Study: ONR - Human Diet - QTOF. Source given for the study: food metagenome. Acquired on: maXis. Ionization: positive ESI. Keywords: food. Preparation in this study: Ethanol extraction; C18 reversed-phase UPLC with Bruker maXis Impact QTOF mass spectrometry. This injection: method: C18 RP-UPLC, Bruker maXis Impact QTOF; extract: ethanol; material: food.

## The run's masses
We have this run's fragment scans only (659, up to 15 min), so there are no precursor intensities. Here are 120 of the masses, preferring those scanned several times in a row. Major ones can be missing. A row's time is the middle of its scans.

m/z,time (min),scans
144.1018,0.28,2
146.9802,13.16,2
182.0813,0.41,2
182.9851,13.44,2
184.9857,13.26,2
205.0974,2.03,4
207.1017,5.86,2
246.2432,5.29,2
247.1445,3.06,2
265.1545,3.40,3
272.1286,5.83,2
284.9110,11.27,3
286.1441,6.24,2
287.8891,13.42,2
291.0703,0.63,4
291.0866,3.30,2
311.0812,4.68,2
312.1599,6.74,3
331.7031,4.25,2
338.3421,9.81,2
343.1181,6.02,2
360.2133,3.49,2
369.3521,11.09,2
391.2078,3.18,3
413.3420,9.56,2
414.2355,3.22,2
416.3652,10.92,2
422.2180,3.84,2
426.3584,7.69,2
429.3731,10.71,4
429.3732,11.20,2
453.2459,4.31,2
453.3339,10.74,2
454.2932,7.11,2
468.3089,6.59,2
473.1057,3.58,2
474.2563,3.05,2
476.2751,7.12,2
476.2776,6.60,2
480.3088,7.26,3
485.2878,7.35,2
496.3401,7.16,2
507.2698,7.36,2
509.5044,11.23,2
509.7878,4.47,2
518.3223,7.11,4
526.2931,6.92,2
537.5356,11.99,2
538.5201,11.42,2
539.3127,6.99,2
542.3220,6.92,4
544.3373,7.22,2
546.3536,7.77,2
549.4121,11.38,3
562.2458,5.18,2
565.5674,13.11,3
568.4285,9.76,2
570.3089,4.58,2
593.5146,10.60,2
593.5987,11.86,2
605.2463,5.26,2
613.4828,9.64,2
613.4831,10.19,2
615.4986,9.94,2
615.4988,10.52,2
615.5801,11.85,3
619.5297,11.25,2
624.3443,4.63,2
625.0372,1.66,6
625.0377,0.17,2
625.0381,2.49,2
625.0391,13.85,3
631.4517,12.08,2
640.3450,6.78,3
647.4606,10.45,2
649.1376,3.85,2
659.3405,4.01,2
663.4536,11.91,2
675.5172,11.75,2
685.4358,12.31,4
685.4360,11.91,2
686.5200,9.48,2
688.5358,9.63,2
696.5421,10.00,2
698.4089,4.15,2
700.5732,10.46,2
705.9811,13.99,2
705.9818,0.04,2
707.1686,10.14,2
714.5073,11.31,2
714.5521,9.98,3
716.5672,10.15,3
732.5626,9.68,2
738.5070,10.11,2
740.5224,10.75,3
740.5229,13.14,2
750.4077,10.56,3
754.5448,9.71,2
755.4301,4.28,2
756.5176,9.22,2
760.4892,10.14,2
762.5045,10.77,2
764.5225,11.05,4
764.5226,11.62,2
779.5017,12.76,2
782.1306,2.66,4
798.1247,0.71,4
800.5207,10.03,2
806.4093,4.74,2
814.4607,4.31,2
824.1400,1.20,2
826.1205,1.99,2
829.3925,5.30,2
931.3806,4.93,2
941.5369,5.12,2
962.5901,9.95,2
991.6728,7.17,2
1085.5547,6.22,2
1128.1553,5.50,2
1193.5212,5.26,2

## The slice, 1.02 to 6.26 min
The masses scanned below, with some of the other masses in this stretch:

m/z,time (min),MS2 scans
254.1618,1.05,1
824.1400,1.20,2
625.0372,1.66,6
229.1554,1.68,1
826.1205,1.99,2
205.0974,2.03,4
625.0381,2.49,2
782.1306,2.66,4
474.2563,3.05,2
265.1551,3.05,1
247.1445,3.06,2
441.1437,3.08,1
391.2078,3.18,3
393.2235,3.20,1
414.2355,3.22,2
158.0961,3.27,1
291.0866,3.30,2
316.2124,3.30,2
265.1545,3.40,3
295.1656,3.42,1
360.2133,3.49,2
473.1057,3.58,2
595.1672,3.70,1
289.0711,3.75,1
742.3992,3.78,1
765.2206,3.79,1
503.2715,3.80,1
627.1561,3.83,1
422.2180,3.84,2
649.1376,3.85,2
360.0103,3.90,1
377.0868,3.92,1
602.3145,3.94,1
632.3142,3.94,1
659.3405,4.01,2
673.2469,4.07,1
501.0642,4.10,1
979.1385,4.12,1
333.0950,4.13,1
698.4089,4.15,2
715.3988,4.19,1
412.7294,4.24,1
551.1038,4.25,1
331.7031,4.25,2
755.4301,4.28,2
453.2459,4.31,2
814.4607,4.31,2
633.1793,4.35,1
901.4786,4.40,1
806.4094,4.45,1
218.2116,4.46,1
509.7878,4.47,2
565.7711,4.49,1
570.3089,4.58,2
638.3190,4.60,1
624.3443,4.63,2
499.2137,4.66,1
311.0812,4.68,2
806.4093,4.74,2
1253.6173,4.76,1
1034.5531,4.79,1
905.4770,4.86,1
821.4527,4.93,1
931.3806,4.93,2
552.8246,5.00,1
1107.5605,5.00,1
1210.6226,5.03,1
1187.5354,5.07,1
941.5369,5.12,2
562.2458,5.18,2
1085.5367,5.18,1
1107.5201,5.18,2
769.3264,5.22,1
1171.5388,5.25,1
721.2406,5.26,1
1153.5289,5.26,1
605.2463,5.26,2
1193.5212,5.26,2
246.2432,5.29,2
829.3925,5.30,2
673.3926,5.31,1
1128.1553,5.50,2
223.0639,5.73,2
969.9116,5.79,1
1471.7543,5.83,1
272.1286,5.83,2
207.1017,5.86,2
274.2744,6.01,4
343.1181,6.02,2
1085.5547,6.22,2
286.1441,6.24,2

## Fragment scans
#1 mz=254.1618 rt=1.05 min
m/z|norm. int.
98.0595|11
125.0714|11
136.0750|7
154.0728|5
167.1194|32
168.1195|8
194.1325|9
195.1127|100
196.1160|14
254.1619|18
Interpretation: Tentatively Verpacamide A, NC(N)=NCCCC1NC(=O)C2CCCN2C1=O or a related isomer (C11H19N5O2, [M+H]+).
Peak assignments: 98.0595 C5H8NO+ | 125.0714 C6H9N2O+ | 136.0750 C8H10NO+ | 154.0728 C5H8N5O+ | 195.1127 C10H15N2O2+ | 254.1619 C11H20N5O2+ (precursor)

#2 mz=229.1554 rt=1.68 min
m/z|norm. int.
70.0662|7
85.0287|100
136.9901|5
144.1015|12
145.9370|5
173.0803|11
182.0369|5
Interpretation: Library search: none. Ranked ion formulas (unconfirmed): C11H21N2O3+, score 0.22. Low-mass fragments fit 144.1015 C7H14NO2+, 85.0287 C4H5O2+.

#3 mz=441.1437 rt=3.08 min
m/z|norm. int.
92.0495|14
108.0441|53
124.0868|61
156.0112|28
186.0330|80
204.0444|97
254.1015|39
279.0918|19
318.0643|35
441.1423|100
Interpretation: Likely Cc1cc(C)nc(NS(=O)(=O)c2ccc(NC3OC(CO)C(O)C(O)C3O)cc2)n1 (C18H24N4O7S, [M+H]+).
Candidates for C18H24N4O7S [M+H]+, with the chance of each: Cc1cc(C)nc(NS(=O)(=O)c2ccc(NC3OC(CO)C(O)C(O)C3O)cc2)n1: 74% | not listed: 26%
Peak assignments: 92.0495 C6H6N+ | 108.0441 C6H6NO+ | 124.0868 C6H10N3+ (*Nc1nc(C)cc(C)n1) | 156.0112 C6H6NO2S+ | 254.1015 C12H16NO5+ (*c1ccc(NC2OC(CO)C(O)C(O)C2O)cc1) | 279.0918 C12H15N4O2S+ (*Nc1ccc(S(=O)(=O)Nc2nc(C)cc(C)n2)cc1) | 318.0643 C12H16NO7S+ (*S(=O)(=O)c1ccc(NC2OC(CO)C(O)C(O)C2O)cc1) | 441.1423 C18H25N4O7S+ (precursor)

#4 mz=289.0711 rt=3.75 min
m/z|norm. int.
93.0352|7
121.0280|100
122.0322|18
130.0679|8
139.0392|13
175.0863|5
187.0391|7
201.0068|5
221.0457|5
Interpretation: Likely formula C15H12O6 ([M+H]+, ion C15H13O6+). This scan alone may not settle the call.
Peak assignments: 121.0280 C7H5O2+ | 139.0392 C7H7O3+ | 187.0391 C11H7O3+

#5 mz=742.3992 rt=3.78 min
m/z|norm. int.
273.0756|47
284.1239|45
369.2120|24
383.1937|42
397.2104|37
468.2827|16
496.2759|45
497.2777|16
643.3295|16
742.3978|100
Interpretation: Tentatively CCC(C)C(NC(=O)C(CCC(=O)O)NC(=O)CNC(=O)C1CCCN1C(=O)C(N)C(C)C)C(=O)NC(C(=O)NC(CCC(=O)O)C(=O)O)C(C)C or a related isomer (C33H55N7O12, [M+H]+).
Peak assignments: 273.0756 C15H13O5+ | 284.1239 C12H18N3O5+ | 369.2120 C16H33O9+ | 468.2827 C22H38N5O6+ | 643.3295 C28H47N6O11+ | 742.3978 C33H56N7O12+ (precursor)

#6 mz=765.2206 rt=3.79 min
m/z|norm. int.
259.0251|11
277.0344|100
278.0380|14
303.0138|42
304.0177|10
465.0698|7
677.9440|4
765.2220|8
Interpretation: Best ion formula, uncertain: C33H42NaO19+. This scan alone may not settle the call.
Peak assignments: 277.0344 C13H9O7+ | 465.0698 C11H22NaO18+ | 765.2220 C33H42NaO19+ (precursor)

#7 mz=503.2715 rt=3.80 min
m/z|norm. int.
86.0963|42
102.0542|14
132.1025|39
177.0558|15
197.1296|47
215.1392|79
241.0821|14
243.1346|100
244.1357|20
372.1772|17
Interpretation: Tentatively CC(C)CC(N)C(=O)NC(CCC(=O)O)C(=O)NC(CCC(=O)O)C(=O)NC(CC(C)C)C(=O)O or a related isomer (C22H38N4O9, [M+H]+). Class: Polypeptides.
Candidates for C22H38N4O9 [M+H]+, with the chance of each: CC(C)CC(N)C(=O)NC(CCC(=O)O)C(=O)NC(CCC(=O)O)C(=O)NC(CC(C)C)C(=O)O: 34% | not listed: 66%
Peak assignments: 86.0963 C5H12N+ | 102.0542 C4H8NO2+ | 132.1025 C6H14NO2+ | 215.1392 C10H19N2O3+ | 241.0821 C10H13N2O5+ | 243.1346 C11H19N2O4+ | 372.1772 C16H26N3O7+

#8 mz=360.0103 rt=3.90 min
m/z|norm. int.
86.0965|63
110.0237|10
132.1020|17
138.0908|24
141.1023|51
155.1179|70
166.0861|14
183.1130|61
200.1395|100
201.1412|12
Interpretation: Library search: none. No confident formula. Low-mass fragments fit 155.1179 C8H15N2O+, 141.1023 C7H13N2O+, 132.1020 C6H14NO2+, 110.0237 C5H4NO2+, 86.0965 C5H12N+. Often a marker: 86.0965 (leucine or isoleucine immonium); isomers are possible.

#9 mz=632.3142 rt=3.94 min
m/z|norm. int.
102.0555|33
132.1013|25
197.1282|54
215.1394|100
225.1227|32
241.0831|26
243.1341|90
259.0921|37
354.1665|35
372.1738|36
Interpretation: Likely formula C27H45N5O12 ([M+H]+, ion C27H46N5O12+). Class: Carboxylic acids and derivatives.
Peak assignments: 102.0555 C4H8NO2+ | 132.1013 C6H14NO2+ | 197.1282 C10H17N2O2+ | 215.1394 C10H19N2O3+ | 225.1227 C11H17N2O3+ | 243.1341 C11H19N2O4+ | 259.0921 C10H15N2O6+ | 354.1665 C16H24N3O6+

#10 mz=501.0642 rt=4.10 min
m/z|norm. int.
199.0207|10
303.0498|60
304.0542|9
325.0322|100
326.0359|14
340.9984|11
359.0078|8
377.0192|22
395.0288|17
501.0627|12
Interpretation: Tentatively Quercetin-3-O-glucuronide, O=C(O)C1OC(Oc2c(-c3ccc(O)c(O)c3)oc3cc(O)cc(O)c3c2=O)C(O)C(O)C1O or a related isomer (C21H18O13, [M+Na]+). Class: Flavonoids.
Candidates for C21H18O13 [M+Na]+, with the chance of each: Quercetin-3-O-glucuronide, O=C(O)C1OC(Oc2c(-c3ccc(O)c(O)c3)oc3cc(O)cc(O)c3c2=O)C(O)C(O)C1O: 30% | Hypolaetin 8-glucuronide, O=C(O)C1OC(Oc2c(O)cc(O)c3c(=O)cc(-c4ccc(O)c(O)c4)oc23)C(O)C(O)C1O: 7% | O=C(O)C1OC(Oc2cc3oc(-c4ccc(O)c(O)c4)cc(=O)c3c(O)c2O)C(O)C(O)C1O: 5% | not listed: 58%
Peak assignments: 199.0207 C6H8NaO6+ | 303.0498 C15H11O7+ | 325.0322 C15H10NaO7+ | 501.0627 C21H18NaO13+ (precursor)

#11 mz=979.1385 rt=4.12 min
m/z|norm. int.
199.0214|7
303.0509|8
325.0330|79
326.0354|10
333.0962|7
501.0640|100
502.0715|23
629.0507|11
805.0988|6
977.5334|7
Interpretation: Elutes with scan 10, and the two masses fit one molecule, C21H18O13, as [M+Na]+ there and [2M+Na]+ here. That would make the ion C42H36NaO26+.
Peak assignments: 199.0214 C6H8NaO6+ | 303.0509 C15H11O7+ | 325.0330 C15H10NaO7+ | 333.0962 C17H17O7+ | 501.0640 C21H18NaO13+ | 502.0715 C21H19NaO13+•

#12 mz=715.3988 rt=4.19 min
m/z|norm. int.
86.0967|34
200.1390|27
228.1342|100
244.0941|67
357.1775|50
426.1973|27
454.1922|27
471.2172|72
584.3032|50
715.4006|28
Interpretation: Likely formula C31H54N8O11 ([M+H]+, ion C31H55N8O11+).
Peak assignments: 86.0967 C5H12N+ | 200.1390 C9H18N3O2+ | 228.1342 C10H18N3O3+ | 244.0941 C10H10N7O+ | 584.3032 C25H42N7O9+ | 715.4006 C31H55N8O11+ (precursor)

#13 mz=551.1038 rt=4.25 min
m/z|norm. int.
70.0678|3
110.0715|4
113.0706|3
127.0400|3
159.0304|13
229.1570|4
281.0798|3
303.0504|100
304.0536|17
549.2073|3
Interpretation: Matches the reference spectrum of Quercetin 3-O-malonylglucoside. Formula C24H22O15, ion [M+H]+, structure C(=O)(O)CC(=O)OCC1OC(Oc2c(-c3ccc(O)c(O)c3)oc3cc(O)cc(O)c3c2=O)C(O)C(O)C1O. No standard was run, so an isomer is possible. (Phenylpropanoids and polyketides > Flavonoids).
Peak assignments: 303.0504 C15H11O7+

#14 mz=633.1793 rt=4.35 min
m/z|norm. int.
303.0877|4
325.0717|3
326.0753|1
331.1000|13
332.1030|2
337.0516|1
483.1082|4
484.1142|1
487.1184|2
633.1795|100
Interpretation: [M+Na]+ of C28H34O15: Hesperidin, COc1ccc(C2CC(=O)c3c(O)cc(OC4OC(COC5OC(C)C(O)C(O)C5O)C(O)C(O)C4O)cc3O2)cc1O, or an isomer much like it. Class: Flavonoids.
Candidates for C28H34O15 [M+Na]+, with the chance of each: Hesperidin, COc1ccc(C2CC(=O)c3c(O)cc(OC4OC(COC5OC(C)C(O)C(O)C5O)C(O)C(O)C4O)cc3O2)cc1O: 22% | Clematin, COc1cc(C2CC(=O)c3c(O)cc(OC4OC(COC5OC(C)C(O)C(O)C5O)C(O)C(O)C4O)cc3O2)ccc1O: 9% | Neohesperidin, COc1ccc(C2CC(=O)c3c(O)cc(OC4OC(CO)C(O)C(O)C4OC4OC(C)C(O)C(O)C4O)cc3O2)cc1O: 5% | not listed: 64%
Peak assignments: 325.0717 C18H13O6+ | 331.1000 C12H20NaO9+ | 633.1795 C28H34NaO15+ (precursor)

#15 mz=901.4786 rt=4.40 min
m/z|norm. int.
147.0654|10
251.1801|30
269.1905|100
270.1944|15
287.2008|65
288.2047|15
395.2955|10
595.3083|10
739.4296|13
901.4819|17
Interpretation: The ion is C45H73O18+. Class: Steroids and steroid derivatives.
Candidates, with the chance of each: CC(CCC1(O)OC2CC3C4CC=C5CC(O)CC(OC6OC(CO)C(O)C(O)C6O)C5(C)C4CCC3(C)C2C1C)COC1OC(CO)C(O)C(O)C1OC1OC(C)C(O)C(O)C1O as [M+H-H2O]+: 15% | CC(CCC1(O)OC2CC3C4CC=C5CC(O)CC(OC6OC(CO)C(O)C(O)C6OC6OC(C)C(O)C(O)C6O)C5(C)C4CCC3(C)C2C1C)COC1OC(CO)C(O)C(O)C1O as [M+H-H2O]+: 9% | CC(CCC1(O)OC2CC3C4=CC=C5CC(OC6OC(CO)C(O)C(O)C6OC6OC(C)C(O)C(O)C6O)CCC5(C)C4CCC3(C)C2C1C)COC1OC(CO)C(O)C(O)C1O as [M+H]+: 8% | CC1CCC2(OC1)OC1CC3C4CC=C5CC(OC6OC(CO)C(O)C(OC7OC(CO)C(O)C(O)C7O)C6OC6OC(C)C(O)C(O)C6O)CC(O)C5(C)C4CCC3(C)C1C2C as [M+H]+: 4% | CC(CCC1(O)OC2CC3C4CC=C5CC(OC6OC(CO)C(O)C(O)C6OC6OC(C)C(O)C(O)C6O)CC(O)C5(C)C4CCC3(C)C2C1C)COC1OC(CO)C(O)C(O)C1O as [M+H-H2O]+ (in silico): 3% | not listed: 61%
Peak assignments: 147.0654 C6H11O4+ | 251.1801 C19H23+ | 269.1905 C19H25O+ | 287.2008 C19H27O2+ | 395.2955 C27H39O2+ | 901.4819 C45H73O18+ (precursor)

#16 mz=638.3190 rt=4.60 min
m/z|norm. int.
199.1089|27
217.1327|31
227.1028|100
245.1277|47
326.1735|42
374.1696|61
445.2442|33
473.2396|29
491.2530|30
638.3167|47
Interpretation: Likely formula C33H43N5O8 ([M+H]+, ion C33H44N5O8+).
Candidates for C33H43N5O8 [M+H]+, with the chance of each: CC(C)C(NC(=O)C(CCC(=O)O)NC(=O)C1CCCN1C(=O)C(N)Cc1ccccc1)C(=O)NC(Cc1ccccc1)C(=O)O (in silico): 22% | not listed: 78%
Peak assignments: 227.1028 C10H15N2O4+ | 245.1277 C14H17N2O2+ | 374.1696 C16H26N2O8+• | 445.2442 C23H33N4O5+ | 473.2396 C24H33N4O6+ | 638.3167 C33H44N5O8+ (precursor)

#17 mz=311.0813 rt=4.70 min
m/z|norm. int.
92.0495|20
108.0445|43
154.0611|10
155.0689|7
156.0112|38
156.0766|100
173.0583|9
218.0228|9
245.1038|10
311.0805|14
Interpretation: Likely Sulfadimethoxine, COc1cc(NS(=O)(=O)c2ccc(N)cc2)nc(OC)n1 (C12H14N4O4S, [M+H]+). Class: Benzene and substituted derivatives.
Candidates for C12H14N4O4S [M+H]+, with the chance of each: Sulfadimethoxine, COc1cc(NS(=O)(=O)c2ccc(N)cc2)nc(OC)n1: 79% | sulphamoprine, COc1cc(OC)nc(NS(=O)(=O)c2ccc(N)cc2)n1: 9% | Sulfadoxine, COc1ncnc(NS(=O)(=O)c2ccc(N)cc2)c1OC: 5% | not listed: 7%
Peak assignments: 92.0495 C6H6N+ (*c1ccc(N)cc1) | 108.0445 C6H6NO+ | 154.0611 C6H8N3O2+ (*Nc1cc(OC)nc(OC)n1) | 156.0112 C6H6NO2S+ (*S(=O)(=O)c1ccc(N)cc1) | 156.0766 C6H10N3O2+ (*Nc1cc(OC)nc(OC)n1) | 218.0228 C6H8N3O4S+ (*S(=O)(=O)Nc1cc(OC)nc(OC)n1) | 245.1038 C12H13N4O2+ | 311.0805 C12H15N4O4S+ (precursor)

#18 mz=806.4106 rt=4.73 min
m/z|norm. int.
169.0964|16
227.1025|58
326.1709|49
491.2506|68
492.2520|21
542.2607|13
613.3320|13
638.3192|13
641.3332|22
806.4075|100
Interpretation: Likely CC(N)C(=O)N1CCCC1C(=O)NC(Cc1ccccc1)C(=O)N1CCCC1C(=O)NC(CCC(=O)O)C(=O)NC(C(=O)NC(Cc1ccccc1)C(=O)O)C(C)C or a close isomer (C41H55N7O10, [M+H]+).
Peak assignments: 169.0964 C8H13N2O2+ | 227.1025 C10H15N2O4+ | 326.1709 C15H24N3O5+ | 491.2506 C24H35N4O7+ | 542.2607 C27H36N5O7+ | 638.3192 C33H44N5O8+ | 806.4075 C41H56N7O10+ (precursor)

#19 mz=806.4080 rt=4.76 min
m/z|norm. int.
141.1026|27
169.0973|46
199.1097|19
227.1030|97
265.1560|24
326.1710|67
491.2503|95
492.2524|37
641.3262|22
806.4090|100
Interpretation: Likely CC(N)C(=O)N1CCCC1C(=O)NC(Cc1ccccc1)C(=O)N1CCCC1C(=O)NC(CCC(=O)O)C(=O)NC(C(=O)NC(Cc1ccccc1)C(=O)O)C(C)C or a close isomer (C41H55N7O10, [M+H]+).
Peak assignments: 141.1026 C7H13N2O+ | 169.0973 C8H13N2O2+ | 199.1097 C12H13N3+• | 227.1030 C10H15N2O4+ | 326.1710 C15H24N3O5+ | 491.2503 C24H35N4O7+ | 806.4090 C41H56N7O10+ (precursor)

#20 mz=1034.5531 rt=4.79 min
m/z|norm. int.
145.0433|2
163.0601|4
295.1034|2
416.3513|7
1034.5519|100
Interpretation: [M+H]+ of C50H83NO21: Tomatine, CC1CCC2(NC1)OC1CC3C4CCC5CC(OC6OC(CO)C(OC7OC(CO)C(O)C(OC8OCC(O)C(O)C8O)C7OC7OC(CO)C(O)C(O)C7O)C(O)C6O)CCC5(C)C4CCC3(C)C1C2C, or an isomer much like it. Class: Steroids and steroid derivatives.
Candidates for C50H83NO21 [M+H]+, with the chance of each: Tomatine, CC1CCC2(NC1)OC1CC3C4CCC5CC(OC6OC(CO)C(OC7OC(CO)C(O)C(OC8OCC(O)C(O)C8O)C7OC7OC(CO)C(O)C(O)C7O)C(O)C6O)CCC5(C)C4CCC3(C)C1C2C: 44% | CC1CCC2(NC1)OC1CC3C4CCC5CC(OC6OC(CO)C(OC7OC(CO)C(OC8OCC(O)C(O)C8O)C(O)C7OC7OC(CO)C(O)C(O)C7O)C(O)C6O)CCC5(C)C4CCC3(C)C1C2C: 6% | CC1CCC2(NC1)OC1CC3C4CCC5CC(OC6OC(CO)C(OC7OC(CO)C(O)C(OC8OCC(O)C(O)C8O)C7O)C(O)C6OC6OC(CO)C(O)C(O)C6O)CCC5(C)C4CCC3(C)C1C2C: 4% | not listed: 46%
Peak assignments: 163.0601 C6H11O5+ | 295.1034 C11H19O9+ | 416.3513 C27H46NO2+ | 1034.5519 C50H84NO21+ (precursor)

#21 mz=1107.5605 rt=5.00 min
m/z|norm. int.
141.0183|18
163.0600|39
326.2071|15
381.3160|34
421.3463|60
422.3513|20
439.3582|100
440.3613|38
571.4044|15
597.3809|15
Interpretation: C53H86O24, [M+H]+: CC1(C)CC2C3=CCC4C5(C)CCC(OC6OC(C(=O)O)C(O)C(O)C6OC6OC(CO)C(O)C(O)C6O)C(C)(CO)C5CCC4(C)C3(C)CCC2(C)C(OC2OCC(O)C(OC3OC(CO)C(O)C(O)C3O)C2O)C1O or an isomer (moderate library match). Belongs to Lipids and lipid-like molecules > Prenol lipids.
Peak assignments: 141.0183 C6H5O4+ | 163.0600 C6H11O5+ | 381.3160 C27H41O+ | 421.3463 C30H45O+ | 439.3582 C30H47O2+

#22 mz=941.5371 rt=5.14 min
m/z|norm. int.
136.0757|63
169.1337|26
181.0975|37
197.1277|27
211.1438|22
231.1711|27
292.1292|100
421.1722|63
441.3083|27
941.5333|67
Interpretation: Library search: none. No confident formula. Low-mass fragments fit 169.1337 C9H17N2O+, 136.0757 C8H10NO+. Often a marker: 136.0757 (tyrosine immonium); isomers are possible.

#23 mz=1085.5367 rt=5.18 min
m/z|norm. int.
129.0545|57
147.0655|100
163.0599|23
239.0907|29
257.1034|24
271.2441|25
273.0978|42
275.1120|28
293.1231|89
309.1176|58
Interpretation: Neutral formula C50H84O25 ([M+H]+); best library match Capsianoside ii, SMILES C=CC(C)(CCC=C(C)CCC=C(C)CCC=C(C)COC1OC(C)C(O)C(OC2OC(COC3OC(C)C(O)C(O)C3O)C(O)C(O)C2O)C1O)OC1OC(CO)C(O)C(O)C1OC1OC(CO)C(O)C(O)C1O. No standard was run, so an isomer is possible.
Peak assignments: 129.0545 C6H9O3+ | 147.0655 C6H11O4+ | 163.0599 C6H11O5+ | 239.0907 C12H15O5+ | 273.0978 C12H17O7+ | 275.1120 C12H19O7+ | 293.1231 C12H21O8+ | 309.1176 C12H21O9+

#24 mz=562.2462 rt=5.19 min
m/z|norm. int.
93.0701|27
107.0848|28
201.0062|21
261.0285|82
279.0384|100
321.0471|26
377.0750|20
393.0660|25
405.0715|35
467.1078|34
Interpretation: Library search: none. No confident formula. Low-mass fragments fit 93.0701 C7H9+.

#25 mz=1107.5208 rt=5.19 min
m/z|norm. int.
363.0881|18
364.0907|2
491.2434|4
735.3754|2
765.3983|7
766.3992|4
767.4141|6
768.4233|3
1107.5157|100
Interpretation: Appears at about the same time as scan 23, and the two masses fit one molecule, C50H84O25, as [M+H]+ there and [M+Na]+ here. That would make the ion C50H84NaO25+.

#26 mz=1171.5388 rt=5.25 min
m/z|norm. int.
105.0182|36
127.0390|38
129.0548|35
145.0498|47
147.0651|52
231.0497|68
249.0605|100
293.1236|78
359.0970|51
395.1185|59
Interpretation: The ion is C53H87O28+.
Peak assignments: 105.0182 C3H5O4+ | 127.0390 C6H7O3+ | 129.0548 C6H9O3+ | 145.0498 C6H9O4+ | 147.0651 C6H11O4+ | 231.0497 C9H11O7+ | 249.0605 C9H13O8+ | 293.1236 C12H21O8+ | 359.0970 C15H19O10+ | 395.1185 C15H23O12+

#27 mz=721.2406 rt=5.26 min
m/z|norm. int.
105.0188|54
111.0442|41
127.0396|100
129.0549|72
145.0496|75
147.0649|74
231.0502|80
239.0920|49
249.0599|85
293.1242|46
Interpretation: The ion is C27H45O22+. Class: Organooxygen compounds.
Peak assignments: 105.0188 C3H5O4+ | 111.0442 C6H7O2+ | 127.0396 C6H7O3+ | 129.0549 C6H9O3+ | 145.0496 C6H9O4+ | 147.0649 C6H11O4+ | 231.0502 C9H11O7+ | 239.0920 C12H15O5+ | 249.0599 C9H13O8+ | 293.1242 C12H21O8+

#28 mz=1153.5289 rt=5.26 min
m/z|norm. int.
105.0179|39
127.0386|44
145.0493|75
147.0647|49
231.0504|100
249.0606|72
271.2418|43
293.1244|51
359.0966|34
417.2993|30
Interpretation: Best ion formula, uncertain: C53H85O27+. Class: Prenol lipids.
Peak assignments: 105.0179 C3H5O4+ | 127.0386 C6H7O3+ | 145.0493 C6H9O4+ | 147.0647 C6H11O4+ | 231.0504 C9H11O7+ | 249.0606 C9H13O8+ | 271.2418 C20H31+ | 359.0966 C15H19O10+ | 417.2993 C26H41O4+

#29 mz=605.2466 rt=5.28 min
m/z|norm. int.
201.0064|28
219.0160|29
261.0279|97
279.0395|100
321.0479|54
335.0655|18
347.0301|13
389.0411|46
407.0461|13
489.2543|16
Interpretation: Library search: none. No confident formula.

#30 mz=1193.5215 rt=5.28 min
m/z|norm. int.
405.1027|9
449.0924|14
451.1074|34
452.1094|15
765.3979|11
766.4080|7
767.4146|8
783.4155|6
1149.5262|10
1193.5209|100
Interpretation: Likely formula C53H86O28 ([M+Na]+, ion C53H86NaO28+). Class: Prenol lipids. Another ion of the same compound would help confirm this.
Peak assignments: 405.1027 C16H21O12+ | 1193.5209 C53H86NaO28+ (precursor)

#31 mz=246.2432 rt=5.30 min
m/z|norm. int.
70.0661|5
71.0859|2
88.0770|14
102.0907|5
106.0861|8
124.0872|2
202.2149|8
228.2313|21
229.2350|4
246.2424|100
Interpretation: The ion is C14H32NO2+. This scan alone may not settle the call.
Peak assignments: 71.0859 C5H11+ | 228.2313 C14H30NO+ | 246.2424 C14H32NO2+ (precursor)

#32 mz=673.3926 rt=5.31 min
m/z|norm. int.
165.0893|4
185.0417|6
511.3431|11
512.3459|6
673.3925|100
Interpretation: Likely formula C36H58O10 ([M+Na]+, ion C36H58NaO10+).
Candidates for C36H58O10 [M+Na]+, with the chance of each: Pedunculoside, CC1CCC2(C(=O)OC3OC(CO)C(O)C(O)C3O)CCC3(C)C(=CCC4C5(C)CCC(O)C(C)(CO)C5CCC43C)C2C1(C)O: 7% | CC1C(CO)CCC2(C(=O)OC3OC(CO)C(O)C(O)C3O)CCC3(C)C(=CCC4C5(C)CC(O)C(O)C(C)(C)C5CCC43C)C12: 4% | Rosamultin, CC1CCC2(C(=O)OC3OC(CO)C(O)C(O)C3O)CCC3(C)C(=CCC4C5(C)CC(O)C(O)C(C)(C)C5CCC43C)C2C1(C)O: 3% | not listed: 86%
Peak assignments: 165.0893 C8H14NaO2+ | 185.0417 C6H10NaO5+ | 511.3431 C32H47O5+ | 512.3459 C30H49NaO5+• | 673.3925 C36H58NaO10+ (precursor)

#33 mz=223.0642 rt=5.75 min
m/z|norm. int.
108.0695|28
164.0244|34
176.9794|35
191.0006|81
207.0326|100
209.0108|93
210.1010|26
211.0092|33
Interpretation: Reads as metal adduct ion.

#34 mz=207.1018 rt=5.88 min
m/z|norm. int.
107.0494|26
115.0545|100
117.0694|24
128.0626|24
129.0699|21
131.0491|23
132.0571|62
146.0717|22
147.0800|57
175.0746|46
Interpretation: The ion is C12H15O3+.
Candidates for C12H14O3 [M+H]+, with the chance of each: 1,3-dimethoxy-5,6-dihydronaphthalen-2-ol, COc1cc2c(c(OC)c1O)C=CCC2: 7% | 4-[(1E)-buta-1,3-dienyl]-2,6-dimethoxyphenol, C=CC=Cc1cc(OC)c(O)c(OC)c1: 5% | not listed: 88%
Peak assignments: 107.0494 C7H7O+ | 115.0545 C9H7+ | 117.0694 C9H9+ | 128.0626 C10H8+• | 129.0699 C10H9+ | 131.0491 C9H7O+ | 132.0571 C9H8O+• | 146.0717 C10H10O+• | 147.0800 C10H11O+ | 175.0746 C11H11O2+

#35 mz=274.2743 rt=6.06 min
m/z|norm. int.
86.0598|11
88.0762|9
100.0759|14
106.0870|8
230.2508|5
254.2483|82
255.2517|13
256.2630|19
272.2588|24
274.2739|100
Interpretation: The ion is C16H36NO2+.

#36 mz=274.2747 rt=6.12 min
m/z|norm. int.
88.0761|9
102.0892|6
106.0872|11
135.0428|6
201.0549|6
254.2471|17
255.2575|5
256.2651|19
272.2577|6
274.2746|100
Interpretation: The ion is C16H36NO2+. This scan alone may not settle the call.

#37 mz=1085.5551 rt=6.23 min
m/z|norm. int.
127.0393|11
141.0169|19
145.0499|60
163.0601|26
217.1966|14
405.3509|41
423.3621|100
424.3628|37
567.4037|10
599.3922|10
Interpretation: Tentatively CC1=C(O)C(=O)CC(OC2CC(C)(C)CC3C4=CCC5C6(C)CCC(OC7OC(C(=O)O)C(O)C(O)C7OC7OC(CO)C(O)C(O)C7OC7OC(CO)C(O)C(O)C7O)C(C)(CO)C6CCC5(C)C4(C)CCC23C)O1 or a related isomer (C54H84O22, [M+H]+). Class: Prenol lipids.
Peak assignments: 127.0393 C6H7O3+ | 145.0499 C6H9O4+ | 163.0601 C6H11O5+ | 405.3509 C30H45+ | 423.3621 C30H47O+

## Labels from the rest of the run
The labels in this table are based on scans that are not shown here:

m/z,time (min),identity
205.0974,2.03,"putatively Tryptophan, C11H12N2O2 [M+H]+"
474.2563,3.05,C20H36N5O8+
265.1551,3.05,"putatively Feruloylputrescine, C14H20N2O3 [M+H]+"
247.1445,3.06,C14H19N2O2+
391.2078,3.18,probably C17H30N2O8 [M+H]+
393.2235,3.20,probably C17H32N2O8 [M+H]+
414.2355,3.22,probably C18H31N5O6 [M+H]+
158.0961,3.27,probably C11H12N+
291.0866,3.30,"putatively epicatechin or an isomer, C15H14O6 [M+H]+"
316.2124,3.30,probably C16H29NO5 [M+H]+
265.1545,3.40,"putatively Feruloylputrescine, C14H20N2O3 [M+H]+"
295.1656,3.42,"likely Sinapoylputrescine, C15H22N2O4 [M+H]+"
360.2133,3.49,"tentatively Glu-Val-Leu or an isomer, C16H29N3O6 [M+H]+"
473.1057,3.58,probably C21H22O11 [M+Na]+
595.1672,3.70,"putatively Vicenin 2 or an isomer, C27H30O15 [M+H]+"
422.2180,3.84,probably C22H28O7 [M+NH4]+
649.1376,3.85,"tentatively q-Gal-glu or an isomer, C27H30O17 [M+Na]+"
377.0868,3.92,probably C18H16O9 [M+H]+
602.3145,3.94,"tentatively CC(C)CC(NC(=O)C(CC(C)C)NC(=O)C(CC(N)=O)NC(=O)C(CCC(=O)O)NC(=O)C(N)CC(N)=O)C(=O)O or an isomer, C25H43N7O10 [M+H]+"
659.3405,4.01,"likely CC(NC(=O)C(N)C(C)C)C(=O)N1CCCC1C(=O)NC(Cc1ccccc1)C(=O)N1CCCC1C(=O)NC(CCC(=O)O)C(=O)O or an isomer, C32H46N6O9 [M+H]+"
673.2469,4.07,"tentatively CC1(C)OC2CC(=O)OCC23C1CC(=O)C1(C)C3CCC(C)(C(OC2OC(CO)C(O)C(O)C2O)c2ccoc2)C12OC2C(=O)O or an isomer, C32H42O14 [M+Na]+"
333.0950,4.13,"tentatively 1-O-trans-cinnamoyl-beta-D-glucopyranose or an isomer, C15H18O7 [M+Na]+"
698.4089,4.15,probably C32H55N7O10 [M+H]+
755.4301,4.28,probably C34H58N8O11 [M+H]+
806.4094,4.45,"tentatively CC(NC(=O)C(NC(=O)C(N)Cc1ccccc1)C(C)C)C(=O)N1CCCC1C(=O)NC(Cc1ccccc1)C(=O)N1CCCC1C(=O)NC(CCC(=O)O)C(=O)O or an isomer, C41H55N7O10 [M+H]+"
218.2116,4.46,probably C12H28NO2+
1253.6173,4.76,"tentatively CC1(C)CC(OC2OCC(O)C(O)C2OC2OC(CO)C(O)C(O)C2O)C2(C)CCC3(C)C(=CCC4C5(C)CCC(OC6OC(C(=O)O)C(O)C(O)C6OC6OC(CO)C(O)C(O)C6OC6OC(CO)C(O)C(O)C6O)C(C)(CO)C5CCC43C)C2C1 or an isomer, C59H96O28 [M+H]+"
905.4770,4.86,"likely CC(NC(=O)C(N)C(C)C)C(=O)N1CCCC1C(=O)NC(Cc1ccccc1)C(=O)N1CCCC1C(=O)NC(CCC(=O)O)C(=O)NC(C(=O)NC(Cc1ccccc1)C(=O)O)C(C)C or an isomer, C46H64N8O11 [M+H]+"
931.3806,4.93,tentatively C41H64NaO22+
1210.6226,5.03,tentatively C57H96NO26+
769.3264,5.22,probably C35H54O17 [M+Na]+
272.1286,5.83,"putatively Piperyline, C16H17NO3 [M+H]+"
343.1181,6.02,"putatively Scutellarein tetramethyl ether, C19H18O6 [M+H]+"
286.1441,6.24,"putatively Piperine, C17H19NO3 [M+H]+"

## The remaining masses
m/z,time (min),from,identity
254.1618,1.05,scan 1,"tentatively Verpacamide A or an isomer, C11H19N5O2 [M+H]+"
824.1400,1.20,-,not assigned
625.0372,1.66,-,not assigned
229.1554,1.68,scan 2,not assigned
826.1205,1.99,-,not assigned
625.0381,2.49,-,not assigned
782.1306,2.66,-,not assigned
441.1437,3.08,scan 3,"likely Cc1cc(C)nc(NS(=O)(=O)c2ccc(NC3OC(CO)C(O)C(O)C3O)cc2)n1, C18H24N4O7S [M+H]+"
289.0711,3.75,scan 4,probably C15H12O6 [M+H]+
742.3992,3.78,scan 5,"tentatively CCC(C)C(NC(=O)C(CCC(=O)O)NC(=O)CNC(=O)C1CCCN1C(=O)C(N)C(C)C)C(=O)NC(C(=O)NC(CCC(=O)O)C(=O)O)C(C)C or an isomer, C33H55N7O12 [M+H]+"
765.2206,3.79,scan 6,tentatively C33H42NaO19+
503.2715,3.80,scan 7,"tentatively CC(C)CC(N)C(=O)NC(CCC(=O)O)C(=O)NC(CCC(=O)O)C(=O)NC(CC(C)C)C(=O)O or an isomer, C22H38N4O9 [M+H]+"
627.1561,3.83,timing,probably [M+H]+ of the molecule that gives 649.1376 (tentatively q-Gal-glu or an isomer)
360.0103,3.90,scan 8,not assigned
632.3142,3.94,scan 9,probably C27H45N5O12 [M+H]+
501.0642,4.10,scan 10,"tentatively Quercetin-3-O-glucuronide or an isomer, C21H18O13 [M+Na]+"
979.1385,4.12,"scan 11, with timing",probably [2M+Na]+ of the molecule that gives 501.0642 (tentatively Quercetin-3-O-glucuronide or an isomer)
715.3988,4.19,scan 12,probably C31H54N8O11 [M+H]+
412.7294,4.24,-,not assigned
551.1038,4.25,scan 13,"putatively Quercetin 3-O-malonylglucoside or an isomer, C24H22O15 [M+H]+"
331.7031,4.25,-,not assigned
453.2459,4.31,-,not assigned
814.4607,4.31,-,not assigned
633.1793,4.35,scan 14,"Hesperidin or an isomer, C28H34O15 [M+Na]+"
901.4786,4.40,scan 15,C45H73O18+
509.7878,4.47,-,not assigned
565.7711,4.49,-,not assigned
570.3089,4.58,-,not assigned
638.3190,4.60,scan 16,probably C33H43N5O8 [M+H]+
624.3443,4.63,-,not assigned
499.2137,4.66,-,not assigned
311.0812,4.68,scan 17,"likely Sulfadimethoxine, C12H14N4O4S [M+H]+, often an added standard"
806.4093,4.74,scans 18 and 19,"likely CC(N)C(=O)N1CCCC1C(=O)NC(Cc1ccccc1)C(=O)N1CCCC1C(=O)NC(CCC(=O)O)C(=O)NC(C(=O)NC(Cc1ccccc1)C(=O)O)C(C)C or an isomer, C41H55N7O10 [M+H]+"
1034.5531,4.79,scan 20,"Tomatine or an isomer, C50H83NO21 [M+H]+"
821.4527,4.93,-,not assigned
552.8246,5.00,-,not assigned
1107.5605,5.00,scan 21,"tentatively CC1(C)CC2C3=CCC4C5(C)CCC(OC6OC(C(=O)O)C(O)C(O)C6OC6OC(CO)C(O)C(O)C6O)C(C)(CO)C5CCC4(C)C3(C)CCC2(C)C(OC2OCC(O)C(OC3OC(CO)C(O)C(O)C3O)C2O)C1O or an isomer, C53H86O24 [M+H]+"
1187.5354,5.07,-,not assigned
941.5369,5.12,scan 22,not assigned
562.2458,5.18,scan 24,not assigned
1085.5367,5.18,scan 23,"putatively Capsianoside ii or an isomer, C50H84O25 [M+H]+"
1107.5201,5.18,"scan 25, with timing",probably [M+Na]+ of the molecule that gives 1085.5367 (putatively Capsianoside ii or an isomer)
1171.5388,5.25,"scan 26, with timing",probably [M+H]+ of the molecule that gives 1193.5212 (C53H86O28)
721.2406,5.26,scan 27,C27H45O22+
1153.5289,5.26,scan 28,tentatively C53H85O27+
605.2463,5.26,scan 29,not assigned
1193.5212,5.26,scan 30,probably C53H86O28 [M+Na]+
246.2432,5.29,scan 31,probably C14H32NO2+
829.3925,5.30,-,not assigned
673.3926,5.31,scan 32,probably C36H58O10 [M+Na]+
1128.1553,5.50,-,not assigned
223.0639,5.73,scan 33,probably a metal adduct ion
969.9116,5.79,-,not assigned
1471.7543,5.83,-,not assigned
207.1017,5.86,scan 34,C12H15O3+
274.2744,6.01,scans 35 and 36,probably C16H36NO2+
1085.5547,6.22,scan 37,"tentatively CC1=C(O)C(=O)CC(OC2CC(C)(C)CC3C4=CCC5C6(C)CCC(OC7OC(C(=O)O)C(O)C(O)C7OC7OC(CO)C(O)C(O)C7OC7OC(CO)C(O)C(O)C7O)C(C)(CO)C6CCC5(C)C4(C)CCC23C)O1 or an isomer, C54H84O22 [M+H]+"

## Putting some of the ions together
- At 3.85 min, 2 masses probably come from one molecule, tentatively q-Gal-glu or an isomer (C27H30O17): 649.1376 [M+Na]+ and 627.1561 [M+H]+.
- At 4.10 min, 2 masses probably come from one molecule, tentatively Quercetin-3-O-glucuronide or an isomer (C21H18O13): 501.0642 [M+Na]+ and 979.1385 [2M+Na]+.
- At 5.18 min, 2 masses probably come from one molecule, putatively Capsianoside ii or an isomer (C50H84O25): 1085.5367 [M+H]+ and 1107.5201 [M+Na]+.
- At 5.26 min, 2 masses probably come from one molecule, C53H86O28: 1193.5212 [M+Na]+ and 1171.5388 [M+H]+.